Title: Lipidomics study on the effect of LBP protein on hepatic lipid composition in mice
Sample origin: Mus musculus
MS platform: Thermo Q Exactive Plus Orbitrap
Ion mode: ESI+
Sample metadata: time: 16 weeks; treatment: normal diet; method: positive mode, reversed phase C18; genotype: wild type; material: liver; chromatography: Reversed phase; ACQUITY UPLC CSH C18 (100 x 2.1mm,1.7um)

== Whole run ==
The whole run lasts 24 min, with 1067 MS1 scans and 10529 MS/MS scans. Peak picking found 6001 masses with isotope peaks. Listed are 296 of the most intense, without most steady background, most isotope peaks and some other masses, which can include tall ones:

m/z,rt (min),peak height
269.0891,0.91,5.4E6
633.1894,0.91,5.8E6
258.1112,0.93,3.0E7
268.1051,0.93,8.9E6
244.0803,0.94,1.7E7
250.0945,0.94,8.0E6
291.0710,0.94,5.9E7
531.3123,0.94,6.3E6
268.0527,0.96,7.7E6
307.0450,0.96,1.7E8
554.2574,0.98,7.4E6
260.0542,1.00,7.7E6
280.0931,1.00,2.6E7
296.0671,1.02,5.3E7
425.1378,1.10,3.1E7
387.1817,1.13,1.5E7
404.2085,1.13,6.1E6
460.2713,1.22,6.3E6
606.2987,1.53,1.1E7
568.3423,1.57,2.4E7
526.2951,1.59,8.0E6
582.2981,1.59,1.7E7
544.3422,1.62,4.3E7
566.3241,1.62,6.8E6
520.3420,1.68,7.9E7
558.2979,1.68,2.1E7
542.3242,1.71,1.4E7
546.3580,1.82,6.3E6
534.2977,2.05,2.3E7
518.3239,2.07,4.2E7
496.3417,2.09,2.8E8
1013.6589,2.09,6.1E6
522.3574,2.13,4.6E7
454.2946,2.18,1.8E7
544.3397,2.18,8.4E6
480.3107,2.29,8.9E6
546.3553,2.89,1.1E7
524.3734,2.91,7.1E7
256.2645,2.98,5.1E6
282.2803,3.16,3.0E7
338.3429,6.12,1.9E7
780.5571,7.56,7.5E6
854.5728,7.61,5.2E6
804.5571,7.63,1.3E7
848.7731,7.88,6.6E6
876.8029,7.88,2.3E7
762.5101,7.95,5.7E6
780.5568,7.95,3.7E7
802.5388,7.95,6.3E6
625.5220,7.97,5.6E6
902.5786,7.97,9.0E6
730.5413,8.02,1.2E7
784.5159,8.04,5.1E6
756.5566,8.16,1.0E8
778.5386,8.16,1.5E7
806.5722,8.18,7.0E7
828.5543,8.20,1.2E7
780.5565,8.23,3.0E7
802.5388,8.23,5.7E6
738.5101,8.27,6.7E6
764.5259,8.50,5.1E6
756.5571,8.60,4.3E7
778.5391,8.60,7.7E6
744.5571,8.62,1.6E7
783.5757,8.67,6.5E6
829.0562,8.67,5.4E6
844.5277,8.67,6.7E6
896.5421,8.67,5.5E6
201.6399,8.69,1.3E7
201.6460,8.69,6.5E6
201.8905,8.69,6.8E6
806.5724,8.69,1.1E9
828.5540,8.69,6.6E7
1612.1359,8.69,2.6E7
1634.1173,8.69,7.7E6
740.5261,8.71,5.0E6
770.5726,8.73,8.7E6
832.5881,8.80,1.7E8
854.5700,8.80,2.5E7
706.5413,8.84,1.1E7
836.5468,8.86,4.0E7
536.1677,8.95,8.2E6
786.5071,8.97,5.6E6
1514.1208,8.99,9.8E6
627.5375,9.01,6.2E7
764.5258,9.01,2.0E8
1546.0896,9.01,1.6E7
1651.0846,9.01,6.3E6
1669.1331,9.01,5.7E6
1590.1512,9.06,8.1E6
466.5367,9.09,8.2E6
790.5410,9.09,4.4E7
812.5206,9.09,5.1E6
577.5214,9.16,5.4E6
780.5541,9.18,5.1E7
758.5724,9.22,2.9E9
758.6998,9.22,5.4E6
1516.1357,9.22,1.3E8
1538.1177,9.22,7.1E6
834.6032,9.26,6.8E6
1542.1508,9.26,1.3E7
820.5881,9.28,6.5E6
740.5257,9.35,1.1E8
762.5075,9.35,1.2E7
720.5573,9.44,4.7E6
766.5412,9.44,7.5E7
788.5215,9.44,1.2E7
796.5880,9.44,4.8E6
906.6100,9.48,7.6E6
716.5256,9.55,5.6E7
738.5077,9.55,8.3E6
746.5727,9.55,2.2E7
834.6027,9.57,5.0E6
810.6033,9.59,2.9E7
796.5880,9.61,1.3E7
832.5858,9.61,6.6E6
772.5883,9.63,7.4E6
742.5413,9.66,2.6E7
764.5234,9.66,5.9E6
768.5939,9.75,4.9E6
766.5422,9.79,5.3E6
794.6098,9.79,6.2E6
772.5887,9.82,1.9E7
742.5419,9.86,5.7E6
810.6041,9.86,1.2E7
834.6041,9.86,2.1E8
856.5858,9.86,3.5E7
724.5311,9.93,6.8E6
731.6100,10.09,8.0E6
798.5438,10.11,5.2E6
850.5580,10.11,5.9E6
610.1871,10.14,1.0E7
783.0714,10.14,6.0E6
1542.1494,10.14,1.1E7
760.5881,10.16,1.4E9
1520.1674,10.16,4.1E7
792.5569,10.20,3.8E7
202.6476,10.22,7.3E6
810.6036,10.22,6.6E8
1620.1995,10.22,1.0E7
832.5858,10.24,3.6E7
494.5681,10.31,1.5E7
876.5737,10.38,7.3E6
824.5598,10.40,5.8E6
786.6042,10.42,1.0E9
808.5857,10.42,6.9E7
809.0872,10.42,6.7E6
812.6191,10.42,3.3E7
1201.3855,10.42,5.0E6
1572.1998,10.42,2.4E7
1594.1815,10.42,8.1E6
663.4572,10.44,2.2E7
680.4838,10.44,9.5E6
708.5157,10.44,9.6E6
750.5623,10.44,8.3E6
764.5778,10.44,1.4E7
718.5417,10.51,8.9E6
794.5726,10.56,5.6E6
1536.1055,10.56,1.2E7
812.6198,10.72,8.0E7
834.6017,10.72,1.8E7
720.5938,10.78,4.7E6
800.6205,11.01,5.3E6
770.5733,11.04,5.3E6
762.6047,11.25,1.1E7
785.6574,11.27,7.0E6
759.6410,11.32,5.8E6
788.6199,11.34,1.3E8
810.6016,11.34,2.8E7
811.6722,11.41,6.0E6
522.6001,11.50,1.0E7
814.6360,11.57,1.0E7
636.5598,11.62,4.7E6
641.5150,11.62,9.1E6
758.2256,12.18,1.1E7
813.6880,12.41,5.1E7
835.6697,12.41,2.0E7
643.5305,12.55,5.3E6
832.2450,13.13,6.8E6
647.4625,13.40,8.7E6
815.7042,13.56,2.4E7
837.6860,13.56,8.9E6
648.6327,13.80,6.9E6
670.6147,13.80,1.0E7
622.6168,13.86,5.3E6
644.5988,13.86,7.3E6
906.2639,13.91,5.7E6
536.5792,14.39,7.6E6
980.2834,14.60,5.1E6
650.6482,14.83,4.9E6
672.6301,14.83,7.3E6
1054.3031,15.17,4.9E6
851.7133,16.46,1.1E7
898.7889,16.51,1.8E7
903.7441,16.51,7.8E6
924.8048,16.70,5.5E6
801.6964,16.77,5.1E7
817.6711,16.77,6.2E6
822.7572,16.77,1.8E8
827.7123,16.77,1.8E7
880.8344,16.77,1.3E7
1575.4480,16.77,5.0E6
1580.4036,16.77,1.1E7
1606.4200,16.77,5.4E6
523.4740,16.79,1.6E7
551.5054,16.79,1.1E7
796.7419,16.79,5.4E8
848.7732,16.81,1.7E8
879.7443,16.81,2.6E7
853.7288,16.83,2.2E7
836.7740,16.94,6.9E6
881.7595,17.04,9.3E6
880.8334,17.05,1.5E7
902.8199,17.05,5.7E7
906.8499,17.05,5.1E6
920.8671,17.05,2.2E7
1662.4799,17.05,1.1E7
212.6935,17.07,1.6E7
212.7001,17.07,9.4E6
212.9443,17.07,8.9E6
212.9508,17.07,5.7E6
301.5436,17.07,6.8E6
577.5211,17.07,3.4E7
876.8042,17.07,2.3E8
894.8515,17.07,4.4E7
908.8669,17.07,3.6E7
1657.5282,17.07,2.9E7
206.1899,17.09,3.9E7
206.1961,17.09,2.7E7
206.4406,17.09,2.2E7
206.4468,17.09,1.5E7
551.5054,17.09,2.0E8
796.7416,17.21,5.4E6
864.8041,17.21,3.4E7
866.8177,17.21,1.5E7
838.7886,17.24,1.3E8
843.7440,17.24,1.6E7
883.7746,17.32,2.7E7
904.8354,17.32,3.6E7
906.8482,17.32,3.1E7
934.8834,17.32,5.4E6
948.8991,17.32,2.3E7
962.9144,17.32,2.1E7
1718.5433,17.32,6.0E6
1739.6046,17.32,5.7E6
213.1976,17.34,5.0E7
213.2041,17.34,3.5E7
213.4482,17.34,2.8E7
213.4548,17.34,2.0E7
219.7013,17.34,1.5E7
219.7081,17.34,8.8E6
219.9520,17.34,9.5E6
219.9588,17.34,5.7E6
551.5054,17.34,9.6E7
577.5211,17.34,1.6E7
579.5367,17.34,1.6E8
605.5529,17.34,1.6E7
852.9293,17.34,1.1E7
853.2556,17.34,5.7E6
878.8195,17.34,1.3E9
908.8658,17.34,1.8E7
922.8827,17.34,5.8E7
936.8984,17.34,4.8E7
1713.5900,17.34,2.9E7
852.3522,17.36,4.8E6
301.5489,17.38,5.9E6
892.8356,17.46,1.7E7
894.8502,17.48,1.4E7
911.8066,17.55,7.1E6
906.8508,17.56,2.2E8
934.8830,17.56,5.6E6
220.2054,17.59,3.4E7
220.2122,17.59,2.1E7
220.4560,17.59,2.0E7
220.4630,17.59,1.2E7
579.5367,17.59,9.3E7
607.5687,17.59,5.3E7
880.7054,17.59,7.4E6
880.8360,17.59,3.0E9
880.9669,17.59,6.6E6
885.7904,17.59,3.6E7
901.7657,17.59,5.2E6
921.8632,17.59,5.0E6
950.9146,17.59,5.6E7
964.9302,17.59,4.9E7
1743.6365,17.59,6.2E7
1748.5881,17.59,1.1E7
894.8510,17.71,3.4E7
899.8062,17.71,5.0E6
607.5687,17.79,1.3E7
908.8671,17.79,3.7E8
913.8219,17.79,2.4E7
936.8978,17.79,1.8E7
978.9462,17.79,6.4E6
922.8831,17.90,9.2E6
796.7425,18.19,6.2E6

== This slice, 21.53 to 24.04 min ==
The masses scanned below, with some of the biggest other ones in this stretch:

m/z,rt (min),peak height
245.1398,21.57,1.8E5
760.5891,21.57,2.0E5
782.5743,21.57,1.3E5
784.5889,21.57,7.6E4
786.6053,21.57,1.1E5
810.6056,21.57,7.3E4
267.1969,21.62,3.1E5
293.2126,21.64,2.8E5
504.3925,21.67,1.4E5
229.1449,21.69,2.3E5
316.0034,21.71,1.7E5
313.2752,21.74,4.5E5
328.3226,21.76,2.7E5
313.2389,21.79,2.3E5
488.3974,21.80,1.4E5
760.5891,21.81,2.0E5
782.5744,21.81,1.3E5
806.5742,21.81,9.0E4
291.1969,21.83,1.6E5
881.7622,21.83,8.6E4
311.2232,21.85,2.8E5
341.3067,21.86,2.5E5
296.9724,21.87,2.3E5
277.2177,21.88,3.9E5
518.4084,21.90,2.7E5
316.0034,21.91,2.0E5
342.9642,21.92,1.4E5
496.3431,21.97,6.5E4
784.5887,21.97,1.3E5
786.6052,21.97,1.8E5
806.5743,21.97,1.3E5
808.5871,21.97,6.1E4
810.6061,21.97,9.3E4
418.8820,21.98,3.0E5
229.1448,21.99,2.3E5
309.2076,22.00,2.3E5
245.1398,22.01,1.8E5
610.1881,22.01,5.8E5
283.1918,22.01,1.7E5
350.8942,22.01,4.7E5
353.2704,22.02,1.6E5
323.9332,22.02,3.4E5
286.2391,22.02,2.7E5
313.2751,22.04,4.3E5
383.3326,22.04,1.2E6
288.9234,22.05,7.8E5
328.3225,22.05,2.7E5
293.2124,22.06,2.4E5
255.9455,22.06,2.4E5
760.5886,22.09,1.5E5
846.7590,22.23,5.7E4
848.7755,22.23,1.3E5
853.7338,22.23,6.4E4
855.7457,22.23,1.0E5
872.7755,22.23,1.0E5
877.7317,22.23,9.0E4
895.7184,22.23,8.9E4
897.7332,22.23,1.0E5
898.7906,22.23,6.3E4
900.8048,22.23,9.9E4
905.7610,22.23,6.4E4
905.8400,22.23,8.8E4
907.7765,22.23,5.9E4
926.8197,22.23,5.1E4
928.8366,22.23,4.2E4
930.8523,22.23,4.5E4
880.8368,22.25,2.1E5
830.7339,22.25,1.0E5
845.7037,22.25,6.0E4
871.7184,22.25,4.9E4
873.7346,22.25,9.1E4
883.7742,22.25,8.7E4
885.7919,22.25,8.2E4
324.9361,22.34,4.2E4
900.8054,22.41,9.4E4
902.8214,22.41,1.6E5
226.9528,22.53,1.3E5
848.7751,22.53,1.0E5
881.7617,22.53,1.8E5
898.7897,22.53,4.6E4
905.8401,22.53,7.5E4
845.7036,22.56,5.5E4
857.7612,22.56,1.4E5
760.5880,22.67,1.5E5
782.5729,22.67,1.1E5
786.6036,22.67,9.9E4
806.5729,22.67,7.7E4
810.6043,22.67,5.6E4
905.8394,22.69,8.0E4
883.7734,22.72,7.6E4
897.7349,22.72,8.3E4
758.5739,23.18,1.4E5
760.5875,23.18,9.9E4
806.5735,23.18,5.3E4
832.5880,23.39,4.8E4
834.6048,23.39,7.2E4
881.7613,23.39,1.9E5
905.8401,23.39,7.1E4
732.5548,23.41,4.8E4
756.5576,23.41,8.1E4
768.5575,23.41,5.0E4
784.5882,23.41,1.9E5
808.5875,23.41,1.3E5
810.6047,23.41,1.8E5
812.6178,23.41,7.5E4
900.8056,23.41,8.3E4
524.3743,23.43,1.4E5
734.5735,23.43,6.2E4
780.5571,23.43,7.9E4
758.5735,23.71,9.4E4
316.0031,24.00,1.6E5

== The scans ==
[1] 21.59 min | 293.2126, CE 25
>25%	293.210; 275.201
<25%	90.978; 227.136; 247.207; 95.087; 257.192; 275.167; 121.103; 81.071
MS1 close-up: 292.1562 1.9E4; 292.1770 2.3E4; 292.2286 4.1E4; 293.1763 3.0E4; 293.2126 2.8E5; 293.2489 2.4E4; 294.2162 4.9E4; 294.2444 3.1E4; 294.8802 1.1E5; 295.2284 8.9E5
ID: Precursor loses 2 H2O to 257.192. Fragments with one fitting formula: 121.103 C9H13+, 95.087 C7H11+, 81.071 C6H9+.

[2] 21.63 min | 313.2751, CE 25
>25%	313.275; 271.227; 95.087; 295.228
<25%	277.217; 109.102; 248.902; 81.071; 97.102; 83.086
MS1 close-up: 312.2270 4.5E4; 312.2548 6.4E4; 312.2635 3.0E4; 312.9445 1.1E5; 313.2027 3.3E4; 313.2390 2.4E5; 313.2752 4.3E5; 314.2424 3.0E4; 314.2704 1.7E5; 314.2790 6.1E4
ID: Composition C19H37O3+; not identified further. Possibly formed in the source. Confidence 0.99. The spectrum may be mixed.
Peak assignments:
  m/z 313.275 precursor
  m/z 109.102 C8H13+
  m/z 97.102 C7H13+
  m/z 95.087 C7H11+
  m/z 83.086 C6H11+
  m/z 81.071 C6H9+

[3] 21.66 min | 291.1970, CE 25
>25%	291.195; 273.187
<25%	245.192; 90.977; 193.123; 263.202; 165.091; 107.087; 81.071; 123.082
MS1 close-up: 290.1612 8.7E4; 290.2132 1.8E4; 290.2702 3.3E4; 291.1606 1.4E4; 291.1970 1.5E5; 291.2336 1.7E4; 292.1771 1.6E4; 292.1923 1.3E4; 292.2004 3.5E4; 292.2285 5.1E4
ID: Precursor loses H2O to 273.187, CH2O2 to 245.192. Fragments with one fitting formula: 123.082 C8H11O+, 107.087 C8H11+, 81.071 C6H9+.

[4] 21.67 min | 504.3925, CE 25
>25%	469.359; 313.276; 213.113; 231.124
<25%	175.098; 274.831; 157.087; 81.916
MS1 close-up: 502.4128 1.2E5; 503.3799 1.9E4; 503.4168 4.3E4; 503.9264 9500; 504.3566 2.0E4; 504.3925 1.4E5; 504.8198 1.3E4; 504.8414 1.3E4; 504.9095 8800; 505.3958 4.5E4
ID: Composition C27H54NO7+; not identified further. Confidence 1.00.
Peak assignments:
  m/z 313.276 C19H37O3+
  m/z 231.124 C11H19O5+
  m/z 213.113 C11H17O4+
  m/z 175.098 C8H15O4+
  m/z 157.087 C8H13O3+

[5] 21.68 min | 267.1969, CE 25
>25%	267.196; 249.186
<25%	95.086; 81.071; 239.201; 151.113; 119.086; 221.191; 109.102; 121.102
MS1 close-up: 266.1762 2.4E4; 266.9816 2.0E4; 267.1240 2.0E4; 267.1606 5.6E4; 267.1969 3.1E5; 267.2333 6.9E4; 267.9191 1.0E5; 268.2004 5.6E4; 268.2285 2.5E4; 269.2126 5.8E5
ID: Fragments with one fitting formula: 121.102 C9H13+, 119.086 C9H11+, 109.102 C8H13+, 95.086 C7H11+, 81.071 C6H9+.

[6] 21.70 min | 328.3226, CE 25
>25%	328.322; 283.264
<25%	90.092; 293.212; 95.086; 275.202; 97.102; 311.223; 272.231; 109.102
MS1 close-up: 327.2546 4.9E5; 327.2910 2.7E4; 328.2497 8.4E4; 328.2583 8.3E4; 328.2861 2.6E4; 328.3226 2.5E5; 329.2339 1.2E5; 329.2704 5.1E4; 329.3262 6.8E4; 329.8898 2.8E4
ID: Composition C20H42NO2+; not identified further. The spectrum may be mixed.

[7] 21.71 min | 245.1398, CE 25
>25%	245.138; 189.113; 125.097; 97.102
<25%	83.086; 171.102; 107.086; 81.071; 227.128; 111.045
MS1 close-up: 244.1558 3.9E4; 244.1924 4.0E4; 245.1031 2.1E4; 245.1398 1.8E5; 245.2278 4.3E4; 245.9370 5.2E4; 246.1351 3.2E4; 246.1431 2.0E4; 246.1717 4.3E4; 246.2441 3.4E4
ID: Precursor loses C6H10O5 to 83.086. Fragments with one fitting formula: 125.097 C8H13O+, 111.045 C6H7O2+, 107.086 C8H11+, 97.102 C7H13+, 83.086 C6H11+, 81.071 C6H9+.

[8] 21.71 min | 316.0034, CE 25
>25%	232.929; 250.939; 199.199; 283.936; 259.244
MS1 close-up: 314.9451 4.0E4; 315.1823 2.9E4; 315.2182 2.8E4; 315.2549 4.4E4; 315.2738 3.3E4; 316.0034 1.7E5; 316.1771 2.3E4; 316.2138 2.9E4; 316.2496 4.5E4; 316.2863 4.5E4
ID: Reads as inorganic or metal-containing ion. Confidence 0.65.

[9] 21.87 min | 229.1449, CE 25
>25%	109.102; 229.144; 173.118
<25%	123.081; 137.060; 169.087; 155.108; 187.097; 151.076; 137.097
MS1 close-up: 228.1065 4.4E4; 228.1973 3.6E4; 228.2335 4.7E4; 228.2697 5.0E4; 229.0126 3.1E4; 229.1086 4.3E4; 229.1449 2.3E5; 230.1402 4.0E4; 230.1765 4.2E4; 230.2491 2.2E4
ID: C12H21O4+; most likely C12H20O4 as [M+H]+. No structure assigned. Confidence 0.76.
Peak assignments:
  m/z 229.144 precursor
  m/z 187.097 C9H15O4+ loss of C3H6
  m/z 173.118 C9H17O3+ loss of C3H4O
  m/z 169.087 C9H13O3+ loss of C3H8O
  m/z 155.108 C9H15O2+ loss of C3H6O2
  m/z 151.076 C9H11O2+
  m/z 137.097 C9H13O+ loss of C3H8O3
  m/z 123.081 C8H11O+
  m/z 109.102 C8H13+

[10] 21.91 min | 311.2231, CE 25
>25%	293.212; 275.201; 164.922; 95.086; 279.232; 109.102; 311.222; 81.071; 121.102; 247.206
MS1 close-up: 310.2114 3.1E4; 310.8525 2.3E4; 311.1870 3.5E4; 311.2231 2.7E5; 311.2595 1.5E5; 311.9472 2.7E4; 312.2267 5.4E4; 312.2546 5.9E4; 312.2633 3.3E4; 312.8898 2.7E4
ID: Composition C18H31O4+; not identified further. Confidence 1.00.
Peak assignments:
  m/z 311.222 precursor
  m/z 121.102 C9H13+
  m/z 109.102 C8H13+
  m/z 95.086 C7H11+
  m/z 81.071 C6H9+

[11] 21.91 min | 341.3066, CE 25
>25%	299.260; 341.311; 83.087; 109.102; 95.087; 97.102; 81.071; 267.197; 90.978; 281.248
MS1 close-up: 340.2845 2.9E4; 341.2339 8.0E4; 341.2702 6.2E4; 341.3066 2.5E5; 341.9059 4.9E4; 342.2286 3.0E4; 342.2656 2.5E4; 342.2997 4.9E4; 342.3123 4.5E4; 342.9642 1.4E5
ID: Tentative formulas, best first: C21H41O3+, score 0.79. Assuming C21H41O3+: peaks explained: 299.260 C18H35O3+, 109.102 C8H13+, 97.102 C7H13+, 95.087 C7H11+, 83.087 C6H11+, 81.071 C6H9+. Precursor loses C3H6 to 299.260.

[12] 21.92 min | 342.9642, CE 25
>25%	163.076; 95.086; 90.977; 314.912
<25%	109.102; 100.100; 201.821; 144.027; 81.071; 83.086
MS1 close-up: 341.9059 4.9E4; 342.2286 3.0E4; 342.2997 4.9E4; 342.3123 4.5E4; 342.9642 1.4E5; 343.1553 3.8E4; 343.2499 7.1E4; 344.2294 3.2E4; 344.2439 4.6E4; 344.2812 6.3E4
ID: Fragments with one fitting formula: 109.102 C8H13+, 95.086 C7H11+, 83.086 C6H11+, 81.071 C6H9+. The spectrum may be mixed.

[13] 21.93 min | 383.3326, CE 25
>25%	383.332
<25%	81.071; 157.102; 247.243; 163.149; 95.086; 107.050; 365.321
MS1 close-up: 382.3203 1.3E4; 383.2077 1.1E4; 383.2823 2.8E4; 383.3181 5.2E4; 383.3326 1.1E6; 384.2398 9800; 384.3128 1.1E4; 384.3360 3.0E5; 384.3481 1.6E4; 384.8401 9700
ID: Tentatively 3,5-cholestadien-7-one, CC(C)CCCC(C)C1CCC2C3C(=O)C=C4C=CCCC4(C)C3CCC12C (C27H42O, [M+H]+). Confidence 0.51. Likely class: Steroids and steroid derivatives.
Structure candidates, most likely first:
  3,5-cholestadien-7-one, CC(C)CCCC(C)C1CCC2C3C(=O)C=C4C=CCCC4(C)C3CCC12C as [M+H]+, p=0.51
  CC(C)CCCC(C)C1CCC2C3=CC=C4CC(=O)CCC4(C)C3CCC21C as [M+H]+, p=0.13
  7-Oxocholesterol, CC(C)CCCC(C)C1CCC2C3C(=O)C=C4CC(O)CCC4(C)C3CCC12C as [M+H-H2O]+, p=0.04
  CC(C)CCCC(C)C1CCC2C3C(C=O)=C4C=CCCC4(C)C3CCC12C as [M+H]+, p=0.04
  something else, p=0.28
Peak assignments:
  m/z 383.332 precursor
  m/z 163.149 C12H19+
  m/z 157.102 C12H13+
  m/z 107.050 C7H7O+
  m/z 95.086 C7H11+
  m/z 81.071 C6H9+

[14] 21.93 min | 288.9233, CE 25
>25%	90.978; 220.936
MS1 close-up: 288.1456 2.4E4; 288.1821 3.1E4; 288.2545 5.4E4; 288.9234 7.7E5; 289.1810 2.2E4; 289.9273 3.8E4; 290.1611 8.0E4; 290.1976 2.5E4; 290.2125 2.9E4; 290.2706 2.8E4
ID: Reads as inorganic or metal-containing ion. Confidence 0.65.

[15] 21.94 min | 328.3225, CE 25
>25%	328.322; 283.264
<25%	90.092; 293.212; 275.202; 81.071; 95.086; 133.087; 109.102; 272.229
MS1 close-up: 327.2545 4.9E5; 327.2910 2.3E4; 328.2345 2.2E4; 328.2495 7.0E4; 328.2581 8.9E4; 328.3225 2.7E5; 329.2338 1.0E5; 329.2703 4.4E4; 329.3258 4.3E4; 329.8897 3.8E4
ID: Best ion formula, uncertain: C20H42NO2+. The call may need more than this one scan.

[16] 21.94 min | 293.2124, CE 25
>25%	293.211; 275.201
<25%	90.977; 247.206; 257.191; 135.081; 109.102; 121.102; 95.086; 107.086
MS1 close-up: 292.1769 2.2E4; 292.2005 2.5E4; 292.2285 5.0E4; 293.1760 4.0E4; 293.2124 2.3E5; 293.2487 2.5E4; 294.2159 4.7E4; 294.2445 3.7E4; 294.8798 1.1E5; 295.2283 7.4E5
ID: Precursor loses 2 H2O to 257.191. Fragments with one fitting formula: 135.081 C9H11O+, 121.102 C9H13+, 109.102 C8H13+, 107.086 C8H11+, 95.086 C7H11+.

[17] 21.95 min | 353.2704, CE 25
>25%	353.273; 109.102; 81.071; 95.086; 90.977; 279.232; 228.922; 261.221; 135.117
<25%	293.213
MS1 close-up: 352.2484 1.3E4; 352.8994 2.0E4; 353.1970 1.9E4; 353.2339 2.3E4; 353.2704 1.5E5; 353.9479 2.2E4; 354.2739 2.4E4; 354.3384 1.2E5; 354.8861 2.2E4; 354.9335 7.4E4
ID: A weak lead: MG 18:3, C21H36O4, [M+H]+. Confidence 0.69.
Peak assignments:
  m/z 353.273 precursor
  m/z 293.213 C18H29O3+ loss of C3H8O
  m/z 135.117 C10H15+
  m/z 109.102 C8H13+
  m/z 95.086 C7H11+
  m/z 81.071 C6H9+

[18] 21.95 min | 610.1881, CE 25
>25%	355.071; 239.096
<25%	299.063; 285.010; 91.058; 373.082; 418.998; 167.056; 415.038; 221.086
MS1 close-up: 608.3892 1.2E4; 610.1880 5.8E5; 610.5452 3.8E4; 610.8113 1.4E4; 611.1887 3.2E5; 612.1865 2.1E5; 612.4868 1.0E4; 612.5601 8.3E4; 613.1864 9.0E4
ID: Reads as siloxane background ion. Confidence 0.95.

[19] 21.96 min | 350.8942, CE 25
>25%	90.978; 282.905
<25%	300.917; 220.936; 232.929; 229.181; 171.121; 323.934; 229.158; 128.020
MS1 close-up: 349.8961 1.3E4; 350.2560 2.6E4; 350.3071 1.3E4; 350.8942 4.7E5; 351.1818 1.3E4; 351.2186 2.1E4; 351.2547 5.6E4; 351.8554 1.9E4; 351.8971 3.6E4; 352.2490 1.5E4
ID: Reads as inorganic or metal-containing ion. Confidence 0.80.

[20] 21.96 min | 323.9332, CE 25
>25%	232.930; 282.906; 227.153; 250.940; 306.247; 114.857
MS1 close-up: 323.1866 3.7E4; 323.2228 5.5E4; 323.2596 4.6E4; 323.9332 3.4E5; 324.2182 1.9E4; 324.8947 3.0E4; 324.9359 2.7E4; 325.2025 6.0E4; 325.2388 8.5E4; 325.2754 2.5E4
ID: Reads as inorganic or metal-containing ion. This scan alone may not settle the call. Confidence 0.78.

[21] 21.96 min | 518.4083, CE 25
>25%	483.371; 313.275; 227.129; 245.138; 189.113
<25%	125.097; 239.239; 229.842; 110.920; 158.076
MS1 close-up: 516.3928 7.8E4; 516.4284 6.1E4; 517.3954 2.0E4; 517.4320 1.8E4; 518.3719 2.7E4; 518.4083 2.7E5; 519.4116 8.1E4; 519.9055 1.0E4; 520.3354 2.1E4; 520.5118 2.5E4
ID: Best ion formula, uncertain: C28H56NO7+.
Peak assignments:
  m/z 483.371 C28H51O6+ loss of H2O + NH3
  m/z 239.239 C16H31O+
  m/z 227.129 C12H19O4+
  m/z 125.097 C8H13O+

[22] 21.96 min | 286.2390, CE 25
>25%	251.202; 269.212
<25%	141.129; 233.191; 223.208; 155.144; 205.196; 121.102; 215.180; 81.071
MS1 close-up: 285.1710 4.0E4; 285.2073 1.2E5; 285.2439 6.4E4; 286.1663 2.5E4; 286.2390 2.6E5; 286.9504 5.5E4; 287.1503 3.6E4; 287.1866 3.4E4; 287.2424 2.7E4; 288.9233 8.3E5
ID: C16H32NO3+; most likely C16H28O3 as [M+NH4]+. No structure assigned.

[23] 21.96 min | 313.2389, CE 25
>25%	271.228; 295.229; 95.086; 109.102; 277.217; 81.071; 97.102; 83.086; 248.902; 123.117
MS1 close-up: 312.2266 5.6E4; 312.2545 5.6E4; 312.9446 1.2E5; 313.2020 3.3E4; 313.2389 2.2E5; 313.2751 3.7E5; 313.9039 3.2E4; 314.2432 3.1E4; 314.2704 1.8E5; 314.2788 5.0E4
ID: Composition C18H33O4+; not identified further. Confidence 0.98. The spectrum may be mixed.
Peak assignments:
  m/z 295.229 C18H31O3+ loss of H2O
  m/z 123.117 C9H15+
  m/z 109.102 C8H13+
  m/z 97.102 C7H13+
  m/z 95.086 C7H11+
  m/z 83.086 C6H11+
  m/z 81.071 C6H9+

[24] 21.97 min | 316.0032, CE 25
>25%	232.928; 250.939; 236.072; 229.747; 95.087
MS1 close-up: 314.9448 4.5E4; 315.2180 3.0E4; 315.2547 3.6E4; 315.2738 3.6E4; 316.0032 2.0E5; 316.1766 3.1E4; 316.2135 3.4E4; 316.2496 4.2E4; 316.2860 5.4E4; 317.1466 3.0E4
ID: Reads as inorganic or metal-containing ion. Confidence 0.80.

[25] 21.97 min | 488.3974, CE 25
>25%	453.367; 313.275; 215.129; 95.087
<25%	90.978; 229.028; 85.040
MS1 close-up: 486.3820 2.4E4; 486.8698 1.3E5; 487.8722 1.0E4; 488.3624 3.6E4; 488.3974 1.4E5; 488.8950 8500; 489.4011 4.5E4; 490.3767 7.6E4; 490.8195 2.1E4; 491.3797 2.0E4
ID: Composition C27H54NO6+; not identified further.

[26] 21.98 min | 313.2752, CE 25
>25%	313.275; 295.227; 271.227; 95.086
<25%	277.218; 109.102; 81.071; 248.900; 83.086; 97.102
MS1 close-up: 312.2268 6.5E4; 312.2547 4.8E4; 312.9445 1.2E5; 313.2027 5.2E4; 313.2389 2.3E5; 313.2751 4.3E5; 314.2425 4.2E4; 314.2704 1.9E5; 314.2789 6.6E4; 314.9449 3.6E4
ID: Composition C19H37O3+; not identified further. Possibly formed in the source. The spectrum may be mixed.

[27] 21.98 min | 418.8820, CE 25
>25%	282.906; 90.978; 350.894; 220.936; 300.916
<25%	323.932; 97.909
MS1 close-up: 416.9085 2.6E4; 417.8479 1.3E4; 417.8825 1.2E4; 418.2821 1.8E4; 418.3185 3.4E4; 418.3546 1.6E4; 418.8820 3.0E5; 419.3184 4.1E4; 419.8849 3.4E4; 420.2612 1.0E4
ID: Reads as inorganic or metal-containing ion. Confidence 0.80.

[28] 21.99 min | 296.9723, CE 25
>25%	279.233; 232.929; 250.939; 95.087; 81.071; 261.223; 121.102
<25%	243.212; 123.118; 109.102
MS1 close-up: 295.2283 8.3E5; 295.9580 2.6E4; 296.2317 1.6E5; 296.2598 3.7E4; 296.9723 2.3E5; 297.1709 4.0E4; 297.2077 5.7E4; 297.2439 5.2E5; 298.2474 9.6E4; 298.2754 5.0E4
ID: Fragments with one fitting formula: 95.087 C7H11+, 81.071 C6H9+. The spectrum may be mixed.

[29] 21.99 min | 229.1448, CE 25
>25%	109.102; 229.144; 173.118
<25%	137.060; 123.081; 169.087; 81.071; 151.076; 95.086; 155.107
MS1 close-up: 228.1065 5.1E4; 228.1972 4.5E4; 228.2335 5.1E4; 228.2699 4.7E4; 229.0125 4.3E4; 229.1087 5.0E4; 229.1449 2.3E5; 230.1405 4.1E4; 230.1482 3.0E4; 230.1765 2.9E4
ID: Fragments with one fitting formula: 123.081 C8H11O+, 109.102 C8H13+, 95.086 C7H11+, 81.071 C6H9+.

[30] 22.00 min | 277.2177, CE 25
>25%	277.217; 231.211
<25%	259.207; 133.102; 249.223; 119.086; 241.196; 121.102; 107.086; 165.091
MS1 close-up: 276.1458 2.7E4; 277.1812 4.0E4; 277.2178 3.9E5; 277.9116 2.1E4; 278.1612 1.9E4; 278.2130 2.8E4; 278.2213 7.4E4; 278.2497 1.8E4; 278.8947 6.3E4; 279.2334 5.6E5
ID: Composition C18H29O2+; not identified further. Confidence 1.00.
Peak assignments:
  m/z 277.217 precursor
  m/z 259.207 C18H27O+ loss of H2O
  m/z 249.223 C17H29O+ loss of CO
  m/z 133.102 C10H13+
  m/z 121.102 C9H13+
  m/z 119.086 C9H11+
  m/z 107.086 C8H11+

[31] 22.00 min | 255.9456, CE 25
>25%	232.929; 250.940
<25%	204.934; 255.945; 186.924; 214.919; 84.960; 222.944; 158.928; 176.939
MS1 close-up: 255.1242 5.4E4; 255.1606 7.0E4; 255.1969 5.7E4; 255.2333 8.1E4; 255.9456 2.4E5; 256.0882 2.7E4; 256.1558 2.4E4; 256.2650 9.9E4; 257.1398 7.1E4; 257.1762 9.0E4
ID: Reads as inorganic or metal-containing ion. Confidence 0.80.

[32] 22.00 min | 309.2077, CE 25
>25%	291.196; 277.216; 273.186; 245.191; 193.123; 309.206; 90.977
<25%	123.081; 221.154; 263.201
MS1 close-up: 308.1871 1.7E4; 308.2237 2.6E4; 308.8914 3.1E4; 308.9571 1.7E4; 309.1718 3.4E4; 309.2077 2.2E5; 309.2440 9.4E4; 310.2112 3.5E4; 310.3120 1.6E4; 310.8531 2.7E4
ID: Composition C18H29O4+; not identified further. The spectrum may be mixed.

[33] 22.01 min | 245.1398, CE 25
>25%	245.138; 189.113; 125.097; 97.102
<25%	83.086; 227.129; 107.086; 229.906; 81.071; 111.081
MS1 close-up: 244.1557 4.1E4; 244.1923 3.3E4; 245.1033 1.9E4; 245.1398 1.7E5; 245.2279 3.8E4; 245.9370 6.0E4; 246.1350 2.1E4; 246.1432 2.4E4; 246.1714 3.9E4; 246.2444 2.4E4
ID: Precursor loses H2O to 227.129, C6H10O5 to 83.086. Fragments with one fitting formula: 125.097 C8H13O+, 111.081 C7H11O+, 107.086 C8H11+, 97.102 C7H13+, 83.086 C6H11+, 81.071 C6H9+.

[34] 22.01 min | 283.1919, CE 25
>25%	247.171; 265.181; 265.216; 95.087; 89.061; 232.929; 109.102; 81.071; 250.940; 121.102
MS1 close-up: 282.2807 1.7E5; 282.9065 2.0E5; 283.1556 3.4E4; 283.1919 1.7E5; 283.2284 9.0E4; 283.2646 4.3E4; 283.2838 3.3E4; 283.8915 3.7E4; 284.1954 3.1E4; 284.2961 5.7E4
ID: C16H27O4+; most likely C16H26O4 as [M+H]+. No structure assigned. Confidence 0.76. The spectrum may be mixed.
Peak assignments:
  m/z 247.171 C16H23O2+ loss of 2 H2O
  m/z 121.102 C9H13+
  m/z 109.102 C8H13+
  m/z 95.087 C7H11+
  m/z 81.071 C6H9+

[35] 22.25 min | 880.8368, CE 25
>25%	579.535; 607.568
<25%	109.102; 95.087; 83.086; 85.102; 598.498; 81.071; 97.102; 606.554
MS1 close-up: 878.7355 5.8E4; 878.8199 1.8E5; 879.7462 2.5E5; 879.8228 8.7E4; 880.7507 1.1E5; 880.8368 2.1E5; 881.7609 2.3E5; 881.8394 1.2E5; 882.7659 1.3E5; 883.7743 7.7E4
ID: Composition C55H110NO6+; not identified further. This scan alone may not settle the call.

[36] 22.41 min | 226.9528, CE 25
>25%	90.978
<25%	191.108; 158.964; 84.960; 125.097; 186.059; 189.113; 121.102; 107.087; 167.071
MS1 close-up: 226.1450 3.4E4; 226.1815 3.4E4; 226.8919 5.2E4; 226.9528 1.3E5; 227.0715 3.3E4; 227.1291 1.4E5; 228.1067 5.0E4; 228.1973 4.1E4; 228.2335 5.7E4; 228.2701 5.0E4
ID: Unknown. The spectrum may be mixed.

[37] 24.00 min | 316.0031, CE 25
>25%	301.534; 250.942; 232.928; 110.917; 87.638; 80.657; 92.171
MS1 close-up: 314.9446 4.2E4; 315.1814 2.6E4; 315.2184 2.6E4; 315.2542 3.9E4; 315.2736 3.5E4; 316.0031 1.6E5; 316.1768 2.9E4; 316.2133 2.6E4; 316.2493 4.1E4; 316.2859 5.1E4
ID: Reads as inorganic or metal-containing ion. This scan alone may not settle the call. Confidence 0.78.

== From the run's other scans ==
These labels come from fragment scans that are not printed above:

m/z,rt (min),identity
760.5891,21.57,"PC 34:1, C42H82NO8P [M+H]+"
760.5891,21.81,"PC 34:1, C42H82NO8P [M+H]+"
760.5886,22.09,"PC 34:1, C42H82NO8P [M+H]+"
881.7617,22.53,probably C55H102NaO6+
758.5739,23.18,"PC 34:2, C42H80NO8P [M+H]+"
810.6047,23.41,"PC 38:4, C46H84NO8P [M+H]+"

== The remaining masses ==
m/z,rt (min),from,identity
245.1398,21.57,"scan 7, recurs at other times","unlabelled (perhaps background, or a peak's tail)"
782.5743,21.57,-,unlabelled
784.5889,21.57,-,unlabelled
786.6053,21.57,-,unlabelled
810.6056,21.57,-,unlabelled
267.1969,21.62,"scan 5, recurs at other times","unlabelled (perhaps background, or a peak's tail)"
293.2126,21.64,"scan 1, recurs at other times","unlabelled (perhaps background, or a peak's tail)"
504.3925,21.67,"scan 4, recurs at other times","C27H54NO7+ (perhaps background, or a peak's tail)"
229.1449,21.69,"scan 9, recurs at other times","probably C12H20O4 [M+H]+ (perhaps background, or a peak's tail)"
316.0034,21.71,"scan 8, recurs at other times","probably an inorganic or metal-containing ion (perhaps background, or a peak's tail)"
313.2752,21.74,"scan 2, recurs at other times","C19H37O3+ (the spectrum may be mixed) (perhaps background, or a peak's tail)"
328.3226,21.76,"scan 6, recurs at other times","probably C20H42NO2+ (the spectrum may be mixed) (perhaps background, or a peak's tail)"
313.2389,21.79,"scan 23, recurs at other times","C18H33O4+ (the spectrum may be mixed) (perhaps background, or a peak's tail)"
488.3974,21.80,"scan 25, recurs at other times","probably C27H54NO6+ (perhaps background, or a peak's tail)"
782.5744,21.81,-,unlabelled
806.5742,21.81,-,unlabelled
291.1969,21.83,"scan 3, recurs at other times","unlabelled (perhaps background, or a peak's tail)"
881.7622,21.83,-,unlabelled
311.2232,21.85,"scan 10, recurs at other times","C18H31O4+ (perhaps background, or a peak's tail)"
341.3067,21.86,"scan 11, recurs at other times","unlabelled (perhaps background, or a peak's tail)"
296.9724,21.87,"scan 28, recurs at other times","unlabelled (perhaps background, or a peak's tail)"
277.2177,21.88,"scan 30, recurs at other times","C18H29O2+ (perhaps background, or a peak's tail)"
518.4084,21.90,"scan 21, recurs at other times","tentatively C28H56NO7+ (perhaps background, or a peak's tail)"
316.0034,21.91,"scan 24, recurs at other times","probably an inorganic or metal-containing ion (perhaps background, or a peak's tail)"
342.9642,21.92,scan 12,unlabelled
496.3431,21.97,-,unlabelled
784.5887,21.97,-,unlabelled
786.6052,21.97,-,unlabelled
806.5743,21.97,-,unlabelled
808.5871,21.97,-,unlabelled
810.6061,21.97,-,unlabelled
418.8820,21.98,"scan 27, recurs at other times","probably an inorganic or metal-containing ion (perhaps background, or a peak's tail)"
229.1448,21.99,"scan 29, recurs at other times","unlabelled (perhaps background, or a peak's tail)"
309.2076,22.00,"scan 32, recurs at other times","probably C18H29O4+ (the spectrum may be mixed) (perhaps background, or a peak's tail)"
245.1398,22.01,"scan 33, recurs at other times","unlabelled (perhaps background, or a peak's tail)"
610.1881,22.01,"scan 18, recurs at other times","probably a siloxane background ion (perhaps background, or a peak's tail)"
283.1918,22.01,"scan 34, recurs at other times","probably C16H26O4 [M+H]+ (the spectrum may be mixed) (perhaps background, or a peak's tail)"
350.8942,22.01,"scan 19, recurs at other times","probably an inorganic or metal-containing ion (perhaps background, or a peak's tail)"
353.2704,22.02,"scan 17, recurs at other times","tentatively MG 18:3, C21H36O4 [M+H]+ (perhaps background, or a peak's tail)"
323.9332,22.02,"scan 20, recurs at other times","probably an inorganic or metal-containing ion (perhaps background, or a peak's tail)"
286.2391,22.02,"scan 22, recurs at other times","probably C16H28O3 [M+NH4]+ (perhaps background, or a peak's tail)"
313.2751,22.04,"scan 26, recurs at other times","probably C19H37O3+ (the spectrum may be mixed) (perhaps background, or a peak's tail)"
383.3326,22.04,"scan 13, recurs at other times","tentatively 3,5-cholestadien-7-one, C27H42O [M+H]+ (perhaps background, or a peak's tail)"
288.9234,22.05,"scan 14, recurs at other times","probably an inorganic or metal-containing ion (perhaps background, or a peak's tail)"
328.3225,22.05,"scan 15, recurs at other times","tentatively C20H42NO2+ (perhaps background, or a peak's tail)"
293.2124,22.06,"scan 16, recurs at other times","unlabelled (perhaps background, or a peak's tail)"
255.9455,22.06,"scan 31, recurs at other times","probably an inorganic or metal-containing ion (perhaps background, or a peak's tail)"
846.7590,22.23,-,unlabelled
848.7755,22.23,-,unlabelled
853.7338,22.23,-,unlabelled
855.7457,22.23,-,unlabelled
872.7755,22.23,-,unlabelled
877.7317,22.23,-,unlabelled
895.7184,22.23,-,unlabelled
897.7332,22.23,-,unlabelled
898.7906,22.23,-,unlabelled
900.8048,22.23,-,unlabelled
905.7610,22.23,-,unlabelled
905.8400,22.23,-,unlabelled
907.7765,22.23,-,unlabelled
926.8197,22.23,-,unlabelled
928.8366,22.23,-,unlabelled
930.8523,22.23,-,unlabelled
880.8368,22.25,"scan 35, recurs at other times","probably C55H110NO6+ (perhaps background, or a peak's tail)"
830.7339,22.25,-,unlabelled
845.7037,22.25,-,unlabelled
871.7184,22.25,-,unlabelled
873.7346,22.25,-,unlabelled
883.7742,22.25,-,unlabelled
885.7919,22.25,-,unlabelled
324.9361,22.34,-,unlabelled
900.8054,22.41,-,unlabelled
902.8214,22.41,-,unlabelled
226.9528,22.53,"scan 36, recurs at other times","unlabelled (perhaps background, or a peak's tail)"
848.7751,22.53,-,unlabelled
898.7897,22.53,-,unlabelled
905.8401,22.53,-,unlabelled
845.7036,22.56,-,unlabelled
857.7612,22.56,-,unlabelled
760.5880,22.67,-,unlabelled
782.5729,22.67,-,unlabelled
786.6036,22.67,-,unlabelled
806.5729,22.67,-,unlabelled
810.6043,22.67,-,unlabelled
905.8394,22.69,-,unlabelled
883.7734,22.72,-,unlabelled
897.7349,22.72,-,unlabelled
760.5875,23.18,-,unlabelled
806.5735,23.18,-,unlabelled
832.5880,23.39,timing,probably [M+Na]+ of the molecule that gives 810.6047 (PC 38:4)
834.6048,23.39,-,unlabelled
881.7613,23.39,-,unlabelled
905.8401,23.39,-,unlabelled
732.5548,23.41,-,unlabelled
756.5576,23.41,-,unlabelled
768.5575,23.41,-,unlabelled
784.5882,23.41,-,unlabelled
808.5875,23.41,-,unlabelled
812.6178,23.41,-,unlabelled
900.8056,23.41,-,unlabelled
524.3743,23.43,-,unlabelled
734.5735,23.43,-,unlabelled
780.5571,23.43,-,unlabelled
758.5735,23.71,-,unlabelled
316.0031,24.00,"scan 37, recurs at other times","probably an inorganic or metal-containing ion (perhaps background, or a peak's tail)"

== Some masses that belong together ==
- At 23.41 min, 2 masses probably come from one molecule, PC 38:4 (C46H84NO8P): 810.6047 [M+H]+ and 832.5880 [M+Na]+.